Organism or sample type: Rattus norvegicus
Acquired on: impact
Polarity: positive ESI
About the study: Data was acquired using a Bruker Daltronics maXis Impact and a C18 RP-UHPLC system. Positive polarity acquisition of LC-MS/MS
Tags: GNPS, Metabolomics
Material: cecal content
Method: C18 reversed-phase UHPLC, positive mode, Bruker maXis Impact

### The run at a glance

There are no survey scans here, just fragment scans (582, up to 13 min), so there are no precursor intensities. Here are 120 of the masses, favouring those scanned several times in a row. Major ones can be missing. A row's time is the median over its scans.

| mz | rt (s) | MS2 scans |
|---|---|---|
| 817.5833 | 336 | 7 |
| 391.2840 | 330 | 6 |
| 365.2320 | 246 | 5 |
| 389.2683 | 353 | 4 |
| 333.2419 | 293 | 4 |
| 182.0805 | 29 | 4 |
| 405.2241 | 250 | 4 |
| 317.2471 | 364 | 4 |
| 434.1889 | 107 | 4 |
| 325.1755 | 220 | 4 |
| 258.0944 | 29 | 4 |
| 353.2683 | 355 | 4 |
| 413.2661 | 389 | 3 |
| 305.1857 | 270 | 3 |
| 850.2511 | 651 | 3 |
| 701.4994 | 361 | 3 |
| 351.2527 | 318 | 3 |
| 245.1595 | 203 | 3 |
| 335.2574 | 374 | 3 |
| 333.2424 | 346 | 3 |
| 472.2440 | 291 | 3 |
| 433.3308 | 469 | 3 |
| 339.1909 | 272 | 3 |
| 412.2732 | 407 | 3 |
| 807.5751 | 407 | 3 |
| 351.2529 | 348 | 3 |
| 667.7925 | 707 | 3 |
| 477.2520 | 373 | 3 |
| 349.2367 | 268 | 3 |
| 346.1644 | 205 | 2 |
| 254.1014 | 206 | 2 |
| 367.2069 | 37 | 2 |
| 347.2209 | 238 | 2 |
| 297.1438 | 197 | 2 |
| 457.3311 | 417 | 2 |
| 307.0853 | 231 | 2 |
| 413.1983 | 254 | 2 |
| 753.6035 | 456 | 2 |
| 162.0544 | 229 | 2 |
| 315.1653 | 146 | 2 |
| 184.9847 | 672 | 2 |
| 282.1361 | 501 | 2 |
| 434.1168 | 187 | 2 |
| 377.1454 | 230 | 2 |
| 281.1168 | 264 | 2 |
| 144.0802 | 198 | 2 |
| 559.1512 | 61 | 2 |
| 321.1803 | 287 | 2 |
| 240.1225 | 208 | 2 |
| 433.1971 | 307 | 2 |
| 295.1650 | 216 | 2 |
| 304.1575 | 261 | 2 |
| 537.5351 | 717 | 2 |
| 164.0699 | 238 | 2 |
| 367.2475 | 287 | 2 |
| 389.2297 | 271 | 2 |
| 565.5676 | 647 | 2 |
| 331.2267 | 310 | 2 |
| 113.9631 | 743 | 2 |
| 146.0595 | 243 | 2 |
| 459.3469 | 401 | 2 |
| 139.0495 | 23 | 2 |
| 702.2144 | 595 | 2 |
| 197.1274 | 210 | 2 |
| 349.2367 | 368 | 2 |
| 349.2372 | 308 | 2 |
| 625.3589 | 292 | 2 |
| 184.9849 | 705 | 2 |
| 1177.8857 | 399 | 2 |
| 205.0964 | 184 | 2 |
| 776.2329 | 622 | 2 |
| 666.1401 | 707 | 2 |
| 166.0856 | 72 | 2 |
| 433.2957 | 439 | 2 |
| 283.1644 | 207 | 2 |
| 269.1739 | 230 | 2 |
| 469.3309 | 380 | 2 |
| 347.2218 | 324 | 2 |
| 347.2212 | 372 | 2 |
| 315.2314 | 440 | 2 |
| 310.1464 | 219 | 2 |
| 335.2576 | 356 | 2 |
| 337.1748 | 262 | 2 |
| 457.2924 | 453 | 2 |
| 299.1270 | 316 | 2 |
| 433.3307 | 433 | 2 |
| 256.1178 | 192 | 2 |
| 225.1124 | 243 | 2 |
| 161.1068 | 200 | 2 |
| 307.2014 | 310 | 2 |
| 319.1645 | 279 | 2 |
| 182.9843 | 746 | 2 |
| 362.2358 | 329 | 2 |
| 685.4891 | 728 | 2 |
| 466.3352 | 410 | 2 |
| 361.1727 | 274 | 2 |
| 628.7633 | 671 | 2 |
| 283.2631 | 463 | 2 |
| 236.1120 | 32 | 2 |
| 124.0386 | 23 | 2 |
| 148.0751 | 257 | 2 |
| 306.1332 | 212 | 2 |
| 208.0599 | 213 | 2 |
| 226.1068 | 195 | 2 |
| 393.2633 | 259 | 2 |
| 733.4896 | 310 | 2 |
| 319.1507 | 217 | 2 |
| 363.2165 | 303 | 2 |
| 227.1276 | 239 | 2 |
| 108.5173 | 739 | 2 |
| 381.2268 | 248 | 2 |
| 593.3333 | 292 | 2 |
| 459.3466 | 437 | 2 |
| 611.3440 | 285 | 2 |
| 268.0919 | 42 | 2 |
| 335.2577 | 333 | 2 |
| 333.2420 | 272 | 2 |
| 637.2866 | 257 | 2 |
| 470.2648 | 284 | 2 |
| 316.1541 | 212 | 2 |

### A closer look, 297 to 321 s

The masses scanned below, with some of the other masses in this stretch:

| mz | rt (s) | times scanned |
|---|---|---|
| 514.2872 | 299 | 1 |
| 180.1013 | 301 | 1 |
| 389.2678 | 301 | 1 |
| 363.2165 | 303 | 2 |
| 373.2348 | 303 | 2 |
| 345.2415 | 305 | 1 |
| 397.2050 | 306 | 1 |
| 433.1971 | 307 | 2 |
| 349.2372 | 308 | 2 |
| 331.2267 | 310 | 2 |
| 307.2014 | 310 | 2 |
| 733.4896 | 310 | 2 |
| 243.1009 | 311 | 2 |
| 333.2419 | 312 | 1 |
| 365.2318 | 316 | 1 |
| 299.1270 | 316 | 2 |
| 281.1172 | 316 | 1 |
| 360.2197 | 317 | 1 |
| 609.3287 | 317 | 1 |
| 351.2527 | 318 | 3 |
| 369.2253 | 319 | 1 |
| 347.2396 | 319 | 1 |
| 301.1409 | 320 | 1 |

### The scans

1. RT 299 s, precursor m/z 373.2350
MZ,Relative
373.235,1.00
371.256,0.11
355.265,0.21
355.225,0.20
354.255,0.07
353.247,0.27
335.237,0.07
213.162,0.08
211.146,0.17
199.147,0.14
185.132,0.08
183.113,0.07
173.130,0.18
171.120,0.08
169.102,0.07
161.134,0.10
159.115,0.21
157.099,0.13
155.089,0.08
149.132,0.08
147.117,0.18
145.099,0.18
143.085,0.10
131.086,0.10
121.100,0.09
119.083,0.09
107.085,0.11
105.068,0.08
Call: Best ion formula, uncertain: C21H34NaO4+.

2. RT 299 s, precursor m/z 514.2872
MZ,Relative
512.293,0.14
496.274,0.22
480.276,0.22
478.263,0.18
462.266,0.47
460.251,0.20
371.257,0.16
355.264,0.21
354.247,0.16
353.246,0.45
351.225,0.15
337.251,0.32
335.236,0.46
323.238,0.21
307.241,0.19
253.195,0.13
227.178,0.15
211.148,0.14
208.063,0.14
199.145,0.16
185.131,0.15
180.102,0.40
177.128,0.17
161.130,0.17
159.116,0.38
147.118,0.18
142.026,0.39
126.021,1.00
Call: Precursor loses H2O to 496.274. Fragments with one fitting formula: 159.116 C12H15+. No confident formula. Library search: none.

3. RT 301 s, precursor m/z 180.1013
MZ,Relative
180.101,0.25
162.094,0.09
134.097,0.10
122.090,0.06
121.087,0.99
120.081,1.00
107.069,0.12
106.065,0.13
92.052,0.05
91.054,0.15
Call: Ion formula C10H14NO2+; adduct and structure open. Confidence 1.00. Class: Pyridines and derivatives.
Peak formulas, by exact mass: 180.101 = precursor | 134.097 = C9H12N+ loss of CH2O2 | 121.087 = C8H11N+• | 120.081 = C8H10N+ loss of C2H4O2 | 106.065 = C7H8N+ loss of C3H6O2 | 91.054 = C7H7+ loss of C3H7NO2

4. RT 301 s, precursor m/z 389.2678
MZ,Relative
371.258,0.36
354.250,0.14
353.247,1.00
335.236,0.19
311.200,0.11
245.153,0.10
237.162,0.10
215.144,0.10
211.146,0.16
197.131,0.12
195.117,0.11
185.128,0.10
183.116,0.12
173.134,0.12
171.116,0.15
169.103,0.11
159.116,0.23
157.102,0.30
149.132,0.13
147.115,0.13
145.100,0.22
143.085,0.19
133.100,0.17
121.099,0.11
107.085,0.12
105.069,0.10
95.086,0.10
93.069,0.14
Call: Likely formula C24H40O6 ([M+H-2H2O]+, ion C24H37O4+). Confidence 0.81. Class: Steroids and steroid derivatives.
Peak formulas, by exact mass: 371.258 = C24H35O3+ loss of H2O | 353.247 = C24H33O2+ loss of 2 H2O | 335.236 = C24H31O+ loss of 3 H2O | 311.200 = C21H27O2+ | 245.153 = C16H21O2+ | 211.146 = C16H19+ | 197.131 = C15H17+ | 195.117 = C15H15+ | 183.116 = C14H15+ | 171.116 = C13H15+ | 159.116 = C12H15+ | 149.132 = C11H17+ | 147.115 = C11H15+ | 145.100 = C11H13+ | 143.085 = C11H11+ | 133.100 = C10H13+ | 107.085 = C8H11+ | 105.069 = C8H9+ | 95.086 = C7H11+ | 93.069 = C7H9+
Candidates, with the chance of each: 3beta,7alpha,12alpha-Trihydroxychol-5-en-24-oic Acid, CC(CCC(=O)O)C1CCC2C3C(O)C=C4CC(O)CCC4(C)C3CC(O)C12C as [M+H-H2O]+ (0.11) | CC(CCC(=O)O)C1CCC2C3C(O)C(O)C4CC(O)CCC4(C)C3CC(O)C12C as [M+H-2H2O]+ (0.05) | CC(CCC(=O)O)C1CCC2C3C(=O)C(O)C4CC(O)CCC4(C)C3CCC12C as [M+H-H2O]+ (0.04) | something else (0.80)

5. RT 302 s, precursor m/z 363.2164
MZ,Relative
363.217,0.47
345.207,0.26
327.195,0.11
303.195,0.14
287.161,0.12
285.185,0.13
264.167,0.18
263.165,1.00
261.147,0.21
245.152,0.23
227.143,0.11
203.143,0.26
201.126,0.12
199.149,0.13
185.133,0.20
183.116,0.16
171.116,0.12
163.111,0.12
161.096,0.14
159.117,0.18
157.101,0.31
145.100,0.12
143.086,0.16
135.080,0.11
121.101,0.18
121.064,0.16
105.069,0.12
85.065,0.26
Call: Likely formula C21H30O5 ([M+H]+, ion C21H31O5+). Confidence 0.76.
Peak formulas, by exact mass: 363.217 = precursor | 327.195 = C21H27O3+ loss of 2 H2O | 303.195 = C19H27O3+ loss of C2H4O2 | 285.185 = C19H25O2+ loss of C2H6O3 | 261.147 = C16H21O3+ | 245.152 = C16H21O2+ | 227.143 = C16H19O+ | 203.143 = C14H19O+ | 201.126 = C14H17O+ | 185.133 = C14H17+ | 183.116 = C14H15+ | 171.116 = C13H15+ | 163.111 = C11H15O+ | 161.096 = C11H13O+ | 157.101 = C12H13+ | 145.100 = C11H13+ | 143.086 = C11H11+ | 135.080 = C9H11O+ | 121.101 = C9H13+ | 121.064 = C8H9O+ | 105.069 = C8H9+ | 85.065 = C5H9O+

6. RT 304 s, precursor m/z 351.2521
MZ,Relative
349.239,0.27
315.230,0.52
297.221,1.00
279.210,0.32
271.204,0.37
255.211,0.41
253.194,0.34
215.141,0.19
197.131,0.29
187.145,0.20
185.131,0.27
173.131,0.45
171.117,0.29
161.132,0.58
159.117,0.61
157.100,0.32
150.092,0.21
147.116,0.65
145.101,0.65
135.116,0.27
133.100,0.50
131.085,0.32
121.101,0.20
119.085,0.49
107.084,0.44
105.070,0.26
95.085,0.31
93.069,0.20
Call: Level 3: related to the [M+H]+ ion of cholic acid, CC(CCC(=O)O)C1CCC2C3C(O)CC4CC(O)CCC4(C)C3CC(O)C12C, with -C3H6O (-58.0419 Da). Ion C21H35O4+, neutral C21H34O4. The formula is firmer than the structure.
Peak formulas, by exact mass: 315.230 = C21H31O2+ loss of 2 H2O | 297.221 = C21H29O+ loss of 3 H2O | 279.210 = C21H27+ | 185.131 = C14H17+ | 173.131 = C13H17+ | 161.132 = C12H17+ | 159.117 = C12H15+ | 157.100 = C12H13+ | 147.116 = C11H15+ | 145.101 = C11H13+ | 135.116 = C10H15+ | 133.100 = C10H13+ | 131.085 = C10H11+ | 121.101 = C9H13+ | 119.085 = C9H11+ | 107.084 = C8H11+ | 105.070 = C8H9+ | 95.085 = C7H11+ | 93.069 = C7H9+

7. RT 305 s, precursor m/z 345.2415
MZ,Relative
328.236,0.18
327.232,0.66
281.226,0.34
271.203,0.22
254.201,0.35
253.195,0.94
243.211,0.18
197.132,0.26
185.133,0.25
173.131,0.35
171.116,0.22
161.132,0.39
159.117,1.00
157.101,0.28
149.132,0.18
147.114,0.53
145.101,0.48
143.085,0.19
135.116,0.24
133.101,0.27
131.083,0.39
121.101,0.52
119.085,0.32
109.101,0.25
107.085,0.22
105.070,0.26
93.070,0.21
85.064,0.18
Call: Level 3: related to the [M+H-H2O]+ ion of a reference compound, COC(=O)C1(C)CCCC2(C)C3CCC4CC3(CCC12)CC4C(=O)O, with +CH2 (+14.0157 Da). Ion formula C22H33O3+. The scaffold is a hypothesis.
Peak formulas, by exact mass: 327.232 = C22H31O2+ loss of H2O | 271.203 = C19H27O+ loss of C3H6O2 | 254.201 = C19H26+• | 253.195 = C19H25+ loss of C3H8O3 | 243.211 = C18H27+ | 197.132 = C15H17+ | 173.131 = C13H17+ | 171.116 = C13H15+ | 161.132 = C12H17+ | 159.117 = C12H15+ | 157.101 = C12H13+ | 149.132 = C11H17+ | 145.101 = C11H13+ | 143.085 = C11H11+ | 135.116 = C10H15+ | 133.101 = C10H13+ | 121.101 = C9H13+ | 119.085 = C9H11+ | 109.101 = C8H13+ | 107.085 = C8H11+ | 105.070 = C8H9+ | 93.070 = C7H9+

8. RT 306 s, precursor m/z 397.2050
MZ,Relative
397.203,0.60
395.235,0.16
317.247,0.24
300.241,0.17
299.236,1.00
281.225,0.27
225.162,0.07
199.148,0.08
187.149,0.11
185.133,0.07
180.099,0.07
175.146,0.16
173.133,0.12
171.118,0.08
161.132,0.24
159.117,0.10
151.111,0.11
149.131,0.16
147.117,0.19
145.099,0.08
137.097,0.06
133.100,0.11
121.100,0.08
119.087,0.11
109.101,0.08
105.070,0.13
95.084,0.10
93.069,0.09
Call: Likely formula C21H32O5S ([M+H]+, ion C21H33O5S+). Confidence 0.83. Class: Steroids and steroid derivatives.
Peak formulas, by exact mass: 397.203 = precursor | 317.247 = C21H33O2+ loss of SO3 | 299.236 = C21H31O+ loss of H2O4S | 225.162 = C17H21+ | 199.148 = C15H19+ | 161.132 = C12H17+ | 159.117 = C12H15+ | 151.111 = C10H15O+ | 149.131 = C11H17+ | 147.117 = C11H15+ | 133.100 = C10H13+ | 121.100 = C9H13+ | 109.101 = C8H13+ | 105.070 = C8H9+ | 93.069 = C7H9+
Candidates for C21H32O5S [M+H]+, with the chance of each: CC(=O)C1=CCC2C3CCC4CC(OS(=O)(=O)O)CCC4(C)C3CCC12C (in silico) (0.09) | CC(=O)C1CCC2C3CC=C4CCCC(OS(=O)(=O)O)C4(C)C3CCC12C (0.03) | something else (0.88)

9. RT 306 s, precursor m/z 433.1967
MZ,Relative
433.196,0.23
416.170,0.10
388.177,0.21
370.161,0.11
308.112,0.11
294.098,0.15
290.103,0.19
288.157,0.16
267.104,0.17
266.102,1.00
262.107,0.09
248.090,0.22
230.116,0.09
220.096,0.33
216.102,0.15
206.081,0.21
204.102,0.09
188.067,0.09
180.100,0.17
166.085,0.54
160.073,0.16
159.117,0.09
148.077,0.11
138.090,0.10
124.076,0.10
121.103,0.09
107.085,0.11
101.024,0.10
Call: Ion formula C22H29N2O7+; adduct and structure open. Confidence 0.98.
Peak formulas, by exact mass: 433.196 = precursor | 416.170 = C22H26NO7+ loss of NH3 | 370.161 = C21H24NO5+ loss of CH5NO2 | 308.112 = C15H18NO6+ | 294.098 = C14H16NO6+ | 288.157 = C17H22NO3+ | 266.102 = C13H16NO5+ | 262.107 = C14H16NO4+ | 248.090 = C13H14NO4+ | 230.116 = C14H16NO2+ | 220.096 = C12H14NO3+ | 216.102 = C13H14NO2+ | 206.081 = C11H12NO3+ | 204.102 = C12H14NO2+ | 166.085 = C9H12NO2+ | 159.117 = C12H15+ | 138.090 = C8H12NO+ | 124.076 = C7H10NO+ | 107.085 = C8H11+ | 101.024 = C4H5O3+

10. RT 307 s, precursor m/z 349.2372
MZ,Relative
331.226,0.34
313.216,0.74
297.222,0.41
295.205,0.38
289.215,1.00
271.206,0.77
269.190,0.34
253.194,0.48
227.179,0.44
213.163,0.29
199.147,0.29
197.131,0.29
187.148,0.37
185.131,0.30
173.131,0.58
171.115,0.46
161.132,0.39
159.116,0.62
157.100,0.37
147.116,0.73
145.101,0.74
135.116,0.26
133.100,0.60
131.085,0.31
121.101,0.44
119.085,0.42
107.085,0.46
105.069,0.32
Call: Ion formula C21H33O4+; adduct and structure open. Confidence 1.00.
Peak formulas, by exact mass: 331.226 = C21H31O3+ loss of H2O | 313.216 = C21H29O2+ loss of 2 H2O | 295.205 = C21H27O+ loss of 3 H2O | 289.215 = C19H29O2+ loss of C2H4O2 | 271.206 = C19H27O+ loss of C2H6O3 | 269.190 = C19H25O+ | 253.194 = C19H25+ | 227.179 = C17H23+ | 213.163 = C16H21+ | 199.147 = C15H19+ | 187.148 = C14H19+ | 185.131 = C14H17+ | 173.131 = C13H17+ | 171.115 = C13H15+ | 161.132 = C12H17+ | 159.116 = C12H15+ | 157.100 = C12H13+ | 147.116 = C11H15+ | 145.101 = C11H13+ | 135.116 = C10H15+ | 133.100 = C10H13+ | 131.085 = C10H11+ | 121.101 = C9H13+ | 119.085 = C9H11+ | 107.085 = C8H11+ | 105.069 = C8H9+

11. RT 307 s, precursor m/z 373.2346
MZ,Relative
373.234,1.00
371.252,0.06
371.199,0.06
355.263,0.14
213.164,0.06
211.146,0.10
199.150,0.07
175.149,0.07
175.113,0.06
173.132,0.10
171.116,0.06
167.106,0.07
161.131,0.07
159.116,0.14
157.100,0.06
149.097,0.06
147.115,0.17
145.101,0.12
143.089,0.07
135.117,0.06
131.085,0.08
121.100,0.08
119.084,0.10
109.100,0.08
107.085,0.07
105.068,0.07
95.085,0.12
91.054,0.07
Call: Likely formula C21H34O4 ([M+Na]+, ion C21H34NaO4+). This scan alone may not settle the call. Confidence 0.75.
Peak formulas, by exact mass: 373.234 = precursor | 213.164 = C16H21+ | 173.132 = C13H17+ | 171.116 = C13H15+ | 167.106 = C10H15O2+ | 161.131 = C12H17+ | 159.116 = C12H15+ | 157.100 = C12H13+ | 145.101 = C11H13+ | 135.117 = C10H15+ | 131.085 = C10H11+ | 121.100 = C9H13+ | 119.084 = C9H11+ | 109.100 = C8H13+ | 107.085 = C8H11+ | 105.068 = C8H9+ | 95.085 = C7H11+ | 91.054 = C7H7+
Candidates for C21H34O4 [M+Na]+, with the chance of each: Tetrahydrocorticosterone, CC12CC(O)C3C(CCC4CC(O)CCC43C)C1CCC2C(=O)CO (0.18) | something else (0.82)

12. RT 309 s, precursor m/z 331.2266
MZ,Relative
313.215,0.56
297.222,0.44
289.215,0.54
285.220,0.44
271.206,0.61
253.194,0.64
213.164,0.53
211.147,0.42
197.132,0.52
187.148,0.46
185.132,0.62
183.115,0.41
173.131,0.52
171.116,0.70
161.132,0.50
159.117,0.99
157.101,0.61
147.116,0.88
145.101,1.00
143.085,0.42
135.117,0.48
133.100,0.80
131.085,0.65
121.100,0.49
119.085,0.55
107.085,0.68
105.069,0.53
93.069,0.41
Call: Ion formula C21H31O3+; adduct and structure open. Confidence 1.00.
Peak formulas, by exact mass: 313.215 = C21H29O2+ loss of H2O | 289.215 = C19H29O2+ loss of C2H2O | 285.220 = C20H29O+ loss of CH2O2 | 271.206 = C19H27O+ loss of C2H4O2 | 253.194 = C19H25+ loss of C2H6O3 | 213.164 = C16H21+ | 211.147 = C16H19+ | 197.132 = C15H17+ | 187.148 = C14H19+ | 185.132 = C14H17+ | 183.115 = C14H15+ | 173.131 = C13H17+ | 171.116 = C13H15+ | 161.132 = C12H17+ | 159.117 = C12H15+ | 157.101 = C12H13+ | 147.116 = C11H15+ | 145.101 = C11H13+ | 143.085 = C11H11+ | 135.117 = C10H15+ | 133.100 = C10H13+ | 131.085 = C10H11+ | 121.100 = C9H13+ | 119.085 = C9H11+ | 107.085 = C8H11+ | 105.069 = C8H9+ | 93.069 = C7H9+

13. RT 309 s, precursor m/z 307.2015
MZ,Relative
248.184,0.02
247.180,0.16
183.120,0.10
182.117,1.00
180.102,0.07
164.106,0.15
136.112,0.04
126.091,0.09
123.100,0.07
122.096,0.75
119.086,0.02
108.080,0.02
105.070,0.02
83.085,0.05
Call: Best ion formula, uncertain: C17H27N2O3+. Confidence 0.51.
Peak formulas, by exact mass: 247.180 = C15H23N2O+ loss of C2H4O2 | 182.117 = C10H16NO2+ | 180.102 = C10H14NO2+ | 164.106 = C10H14NO+ | 136.112 = C9H14N+ | 126.091 = C7H12NO+ | 122.096 = C8H12N+ | 83.085 = C6H11+

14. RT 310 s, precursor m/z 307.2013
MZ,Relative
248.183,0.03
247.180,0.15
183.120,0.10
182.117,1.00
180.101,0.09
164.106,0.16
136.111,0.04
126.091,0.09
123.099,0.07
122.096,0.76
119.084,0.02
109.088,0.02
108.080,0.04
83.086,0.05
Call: Best ion formula, uncertain: C17H27N2O3+. Confidence 0.51.
Peak formulas, by exact mass: 247.180 = C15H23N2O+ loss of C2H4O2 | 182.117 = C10H16NO2+ | 180.101 = C10H14NO2+ | 164.106 = C10H14NO+ | 126.091 = C7H12NO+ | 122.096 = C8H12N+ | 83.086 = C6H11+

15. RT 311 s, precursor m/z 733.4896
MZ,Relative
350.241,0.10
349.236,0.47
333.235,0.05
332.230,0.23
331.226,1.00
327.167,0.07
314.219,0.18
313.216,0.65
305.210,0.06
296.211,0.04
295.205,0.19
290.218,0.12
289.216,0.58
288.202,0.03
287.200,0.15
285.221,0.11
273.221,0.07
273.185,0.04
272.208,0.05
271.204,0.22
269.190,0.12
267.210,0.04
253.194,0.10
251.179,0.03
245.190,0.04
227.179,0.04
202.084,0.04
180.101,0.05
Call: Ion formula C42H69O10+; adduct and structure open. Confidence 0.96.
Peak formulas, by exact mass: 349.236 = C21H33O4+ | 331.226 = C21H31O3+ | 313.216 = C21H29O2+ | 305.210 = C19H29O3+ | 295.205 = C21H27O+ | 289.216 = C19H29O2+ | 287.200 = C19H27O2+ | 285.221 = C20H29O+ | 273.221 = C19H29O+ | 271.204 = C19H27O+ | 269.190 = C19H25O+ | 253.194 = C19H25+ | 227.179 = C17H23+

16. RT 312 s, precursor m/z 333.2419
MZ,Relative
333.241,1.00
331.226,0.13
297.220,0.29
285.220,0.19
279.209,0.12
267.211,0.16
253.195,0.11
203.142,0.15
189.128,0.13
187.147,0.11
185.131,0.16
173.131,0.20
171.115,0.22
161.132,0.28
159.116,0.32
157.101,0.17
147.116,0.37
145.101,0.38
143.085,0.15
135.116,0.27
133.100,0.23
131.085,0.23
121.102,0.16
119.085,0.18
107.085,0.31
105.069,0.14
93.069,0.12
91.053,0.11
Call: Formula C21H32O3, ion [M+H]+. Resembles Alfaxalone (C1CC(O)CC2CCC3C4CCC(C(C)=O)C4(C)CC(=O)C3C12C) but not peak for peak; possibly an isomer.
Peak formulas, by exact mass: 333.241 = precursor | 297.220 = C21H29O+ loss of 2 H2O | 253.195 = C19H25+ | 185.131 = C14H17+ | 173.131 = C13H17+ | 171.115 = C13H15+ | 159.116 = C12H15+ | 157.101 = C12H13+ | 147.116 = C11H15+ | 145.101 = C11H13+ | 143.085 = C11H11+ | 135.116 = C10H15+ | 133.100 = C10H13+ | 131.085 = C10H11+ | 121.102 = C9H13+ | 119.085 = C9H11+ | 107.085 = C8H11+ | 105.069 = C8H9+

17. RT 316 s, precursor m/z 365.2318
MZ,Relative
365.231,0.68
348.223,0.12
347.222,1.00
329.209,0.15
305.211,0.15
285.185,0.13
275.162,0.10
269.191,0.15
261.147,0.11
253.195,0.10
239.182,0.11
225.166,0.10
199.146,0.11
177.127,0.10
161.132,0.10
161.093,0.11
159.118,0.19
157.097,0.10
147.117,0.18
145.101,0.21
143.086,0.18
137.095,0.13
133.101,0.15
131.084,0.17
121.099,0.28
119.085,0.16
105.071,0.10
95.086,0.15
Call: Likely formula C21H32O5 ([M+H]+, ion C21H33O5+). Confidence 0.82.
Peak formulas, by exact mass: 365.231 = precursor | 347.222 = C21H31O4+ loss of H2O | 329.209 = C21H29O3+ loss of 2 H2O | 305.211 = C19H29O3+ loss of C2H4O2 | 285.185 = C19H25O2+ | 275.162 = C17H23O3+ loss of C4H10O2 | 269.191 = C19H25O+ | 261.147 = C16H21O3+ | 253.195 = C19H25+ | 199.146 = C15H19+ | 177.127 = C12H17O+ | 161.132 = C12H17+ | 147.117 = C11H15+ | 145.101 = C11H13+ | 143.086 = C11H11+ | 137.095 = C9H13O+ | 133.101 = C10H13+ | 131.084 = C10H11+ | 119.085 = C9H11+ | 95.086 = C7H11+
Candidates for C21H32O5 [M+H]+, with the chance of each: Tetrahydrocortisone, CC12CCC(O)CC1CCC1C2C(=O)CC2(C)C1CCC2(O)C(=O)CO (0.41) | Tetrahydroaldosterone, CC12CCC(O)CC1CCC1C2C2CC3(C(O)O2)C(C(=O)CO)CCC13 (0.03) | something else (0.56)

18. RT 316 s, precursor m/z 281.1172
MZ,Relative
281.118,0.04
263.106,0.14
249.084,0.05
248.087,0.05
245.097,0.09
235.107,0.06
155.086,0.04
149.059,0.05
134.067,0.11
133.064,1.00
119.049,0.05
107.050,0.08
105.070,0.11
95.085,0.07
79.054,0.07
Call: Ion formula C18H17O3+; adduct and structure open. Confidence 0.98.
Peak formulas, by exact mass: 281.118 = precursor | 263.106 = C18H15O2+ loss of H2O | 149.059 = C9H9O2+ | 133.064 = C9H9O+ | 119.049 = C8H7O+ | 105.070 = C8H9+ | 95.085 = C7H11+ | 79.054 = C6H7+

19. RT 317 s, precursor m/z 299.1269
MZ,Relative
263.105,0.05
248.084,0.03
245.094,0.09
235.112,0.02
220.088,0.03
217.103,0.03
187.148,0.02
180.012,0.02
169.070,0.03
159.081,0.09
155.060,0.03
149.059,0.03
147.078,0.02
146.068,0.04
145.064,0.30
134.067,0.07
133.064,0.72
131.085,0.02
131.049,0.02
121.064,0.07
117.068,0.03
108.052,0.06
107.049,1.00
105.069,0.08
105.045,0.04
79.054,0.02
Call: Level 3: C18H18O4 | [M+H]+ | Enterolactone or isomer | O=C1OCC(Cc2cccc(O)c2)C1Cc1cccc(O)c1.
Peak formulas, by exact mass: 263.105 = C18H15O2+ loss of 2 H2O | 245.094 = C18H13O+ loss of 3 H2O | 235.112 = C17H15O+ loss of CH2O2 + H2O | 159.081 = C11H11O+ | 149.059 = C9H9O2+ | 145.064 = C10H9O+ | 133.064 = C9H9O+ | 131.049 = C9H7O+ | 121.064 = C8H9O+ | 107.049 = C7H7O+ | 105.069 = C8H9+

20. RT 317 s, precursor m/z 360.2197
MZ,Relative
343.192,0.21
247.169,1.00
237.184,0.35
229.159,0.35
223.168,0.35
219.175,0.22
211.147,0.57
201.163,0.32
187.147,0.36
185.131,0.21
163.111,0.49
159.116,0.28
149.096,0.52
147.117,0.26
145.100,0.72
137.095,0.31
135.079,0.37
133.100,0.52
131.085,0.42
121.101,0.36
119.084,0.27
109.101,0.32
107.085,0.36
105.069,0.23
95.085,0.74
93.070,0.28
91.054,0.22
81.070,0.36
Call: Best ion formula, uncertain: C18H34NO4S+. Confidence 0.76.
Peak formulas, by exact mass: 343.192 = C18H31O4S+ loss of NH3 | 247.169 = C16H23O2+ | 237.184 = C15H25O2+ | 229.159 = C16H21O+ | 223.168 = C14H23O2+ | 211.147 = C16H19+ | 201.163 = C15H21+ | 187.147 = C14H19+ | 185.131 = C14H17+ | 163.111 = C11H15O+ | 159.116 = C12H15+ | 149.096 = C10H13O+ | 147.117 = C11H15+ | 145.100 = C11H13+ | 137.095 = C9H13O+ | 135.079 = C9H11O+ | 133.100 = C10H13+ | 131.085 = C10H11+ | 121.101 = C9H13+ | 119.084 = C9H11+ | 109.101 = C8H13+ | 107.085 = C8H11+ | 105.069 = C8H9+ | 95.085 = C7H11+ | 93.070 = C7H9+ | 91.054 = C7H7+ | 81.070 = C6H9+

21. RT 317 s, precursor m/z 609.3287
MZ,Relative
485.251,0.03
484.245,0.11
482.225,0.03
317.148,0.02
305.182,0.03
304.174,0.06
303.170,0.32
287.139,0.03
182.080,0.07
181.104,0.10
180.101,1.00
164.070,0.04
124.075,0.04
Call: Likely formula C33H44N4O7 ([M+H]+, ion C33H45N4O7+). Confidence 0.87.
Peak formulas, by exact mass: 303.170 = C17H23N2O3+ | 182.080 = C9H12NO3+ | 180.101 = C10H14NO2+ | 124.075 = C7H10NO+

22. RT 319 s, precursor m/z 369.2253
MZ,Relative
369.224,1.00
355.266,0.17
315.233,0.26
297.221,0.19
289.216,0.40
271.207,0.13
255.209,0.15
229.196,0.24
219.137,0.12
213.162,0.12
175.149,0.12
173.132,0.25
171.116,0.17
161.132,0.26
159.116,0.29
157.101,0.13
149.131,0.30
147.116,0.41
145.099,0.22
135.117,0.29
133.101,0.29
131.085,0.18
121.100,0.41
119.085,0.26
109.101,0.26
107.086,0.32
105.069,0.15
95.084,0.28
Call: Best ion formula, uncertain: C18H34NaO6+. Another ion of the same compound would help confirm this. Confidence 0.74.
Peak formulas, by exact mass: 369.224 = precursor | 229.196 = C17H25+ | 213.162 = C16H21+ | 173.132 = C13H17+ | 171.116 = C13H15+ | 161.132 = C12H17+ | 159.116 = C12H15+ | 157.101 = C12H13+ | 149.131 = C11H17+ | 147.116 = C11H15+ | 135.117 = C10H15+ | 133.101 = C10H13+ | 131.085 = C10H11+ | 121.100 = C9H13+ | 119.085 = C9H11+ | 109.101 = C8H13+ | 107.086 = C8H11+ | 105.069 = C8H9+ | 95.084 = C7H11+

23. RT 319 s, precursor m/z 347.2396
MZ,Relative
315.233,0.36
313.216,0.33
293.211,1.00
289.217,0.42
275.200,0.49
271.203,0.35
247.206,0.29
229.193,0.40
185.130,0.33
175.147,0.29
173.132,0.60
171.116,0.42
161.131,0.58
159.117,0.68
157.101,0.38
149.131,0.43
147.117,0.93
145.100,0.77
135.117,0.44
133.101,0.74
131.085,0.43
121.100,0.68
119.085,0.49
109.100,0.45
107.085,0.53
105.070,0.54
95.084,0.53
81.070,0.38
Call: Likely formula C18H34O6 ([M+H]+, ion C18H35O6+). This scan alone may not settle the call. Confidence 0.83.
Peak formulas, by exact mass: 293.211 = C18H29O3+ loss of 3 H2O | 275.200 = C18H27O2+ | 247.206 = C17H27O+ | 229.193 = C17H25+ | 175.147 = C13H19+ | 173.132 = C13H17+ | 171.116 = C13H15+ | 161.131 = C12H17+ | 159.117 = C12H15+ | 157.101 = C12H13+ | 147.117 = C11H15+ | 145.100 = C11H13+ | 135.117 = C10H15+ | 133.101 = C10H13+ | 131.085 = C10H11+ | 121.100 = C9H13+ | 119.085 = C9H11+ | 109.100 = C8H13+ | 107.085 = C8H11+ | 105.070 = C8H9+ | 95.084 = C7H11+ | 81.070 = C6H9+
Candidates for C18H34O6 [M+H]+, with the chance of each: Phloionic acid, O=C(O)CCCCCCCC(O)C(O)CCCCCCCC(=O)O (0.30) | 13-(2,3-dihydroxycyclopentyl)-6,7-dihydroxytridecanoic acid, O=C(O)CCCCC(O)C(O)CCCCCCC1CCC(O)C1O (0.04) | something else (0.66)

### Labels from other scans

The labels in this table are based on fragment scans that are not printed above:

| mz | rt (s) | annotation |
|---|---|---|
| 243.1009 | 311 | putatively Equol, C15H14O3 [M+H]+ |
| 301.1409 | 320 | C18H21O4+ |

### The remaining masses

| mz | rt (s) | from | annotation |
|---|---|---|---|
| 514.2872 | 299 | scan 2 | not assigned |
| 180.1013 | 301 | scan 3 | C10H14NO2+ |
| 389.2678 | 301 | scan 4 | probably C24H40O6 [M+H-2H2O]+ |
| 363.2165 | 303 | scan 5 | probably C21H30O5 [M+H]+ |
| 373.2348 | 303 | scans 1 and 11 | probably C21H34O4 [M+Na]+ |
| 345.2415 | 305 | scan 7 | C22H33O3+ |
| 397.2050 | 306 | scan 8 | probably C21H32O5S [M+H]+ |
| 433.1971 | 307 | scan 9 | C22H29N2O7+ |
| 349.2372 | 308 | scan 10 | C21H33O4+ |
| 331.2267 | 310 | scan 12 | C21H31O3+ |
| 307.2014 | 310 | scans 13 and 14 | tentatively C17H27N2O3+ |
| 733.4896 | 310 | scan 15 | C42H69O10+ |
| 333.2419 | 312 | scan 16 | tentatively Alfaxalone or an isomer, C21H32O3 [M+H]+ |
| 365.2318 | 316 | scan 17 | probably C21H32O5 [M+H]+ |
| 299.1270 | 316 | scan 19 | tentatively Enterolactone or an isomer, C18H18O4 [M+H]+ |
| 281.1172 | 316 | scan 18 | C18H17O3+ |
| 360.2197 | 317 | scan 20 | tentatively C18H34NO4S+ |
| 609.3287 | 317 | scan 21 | probably C33H44N4O7 [M+H]+ |
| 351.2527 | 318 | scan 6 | probably C21H34O4 [M+H]+ |
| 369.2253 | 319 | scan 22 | tentatively C18H34NaO6+ |
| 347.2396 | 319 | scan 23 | probably C18H34O6 [M+H]+ |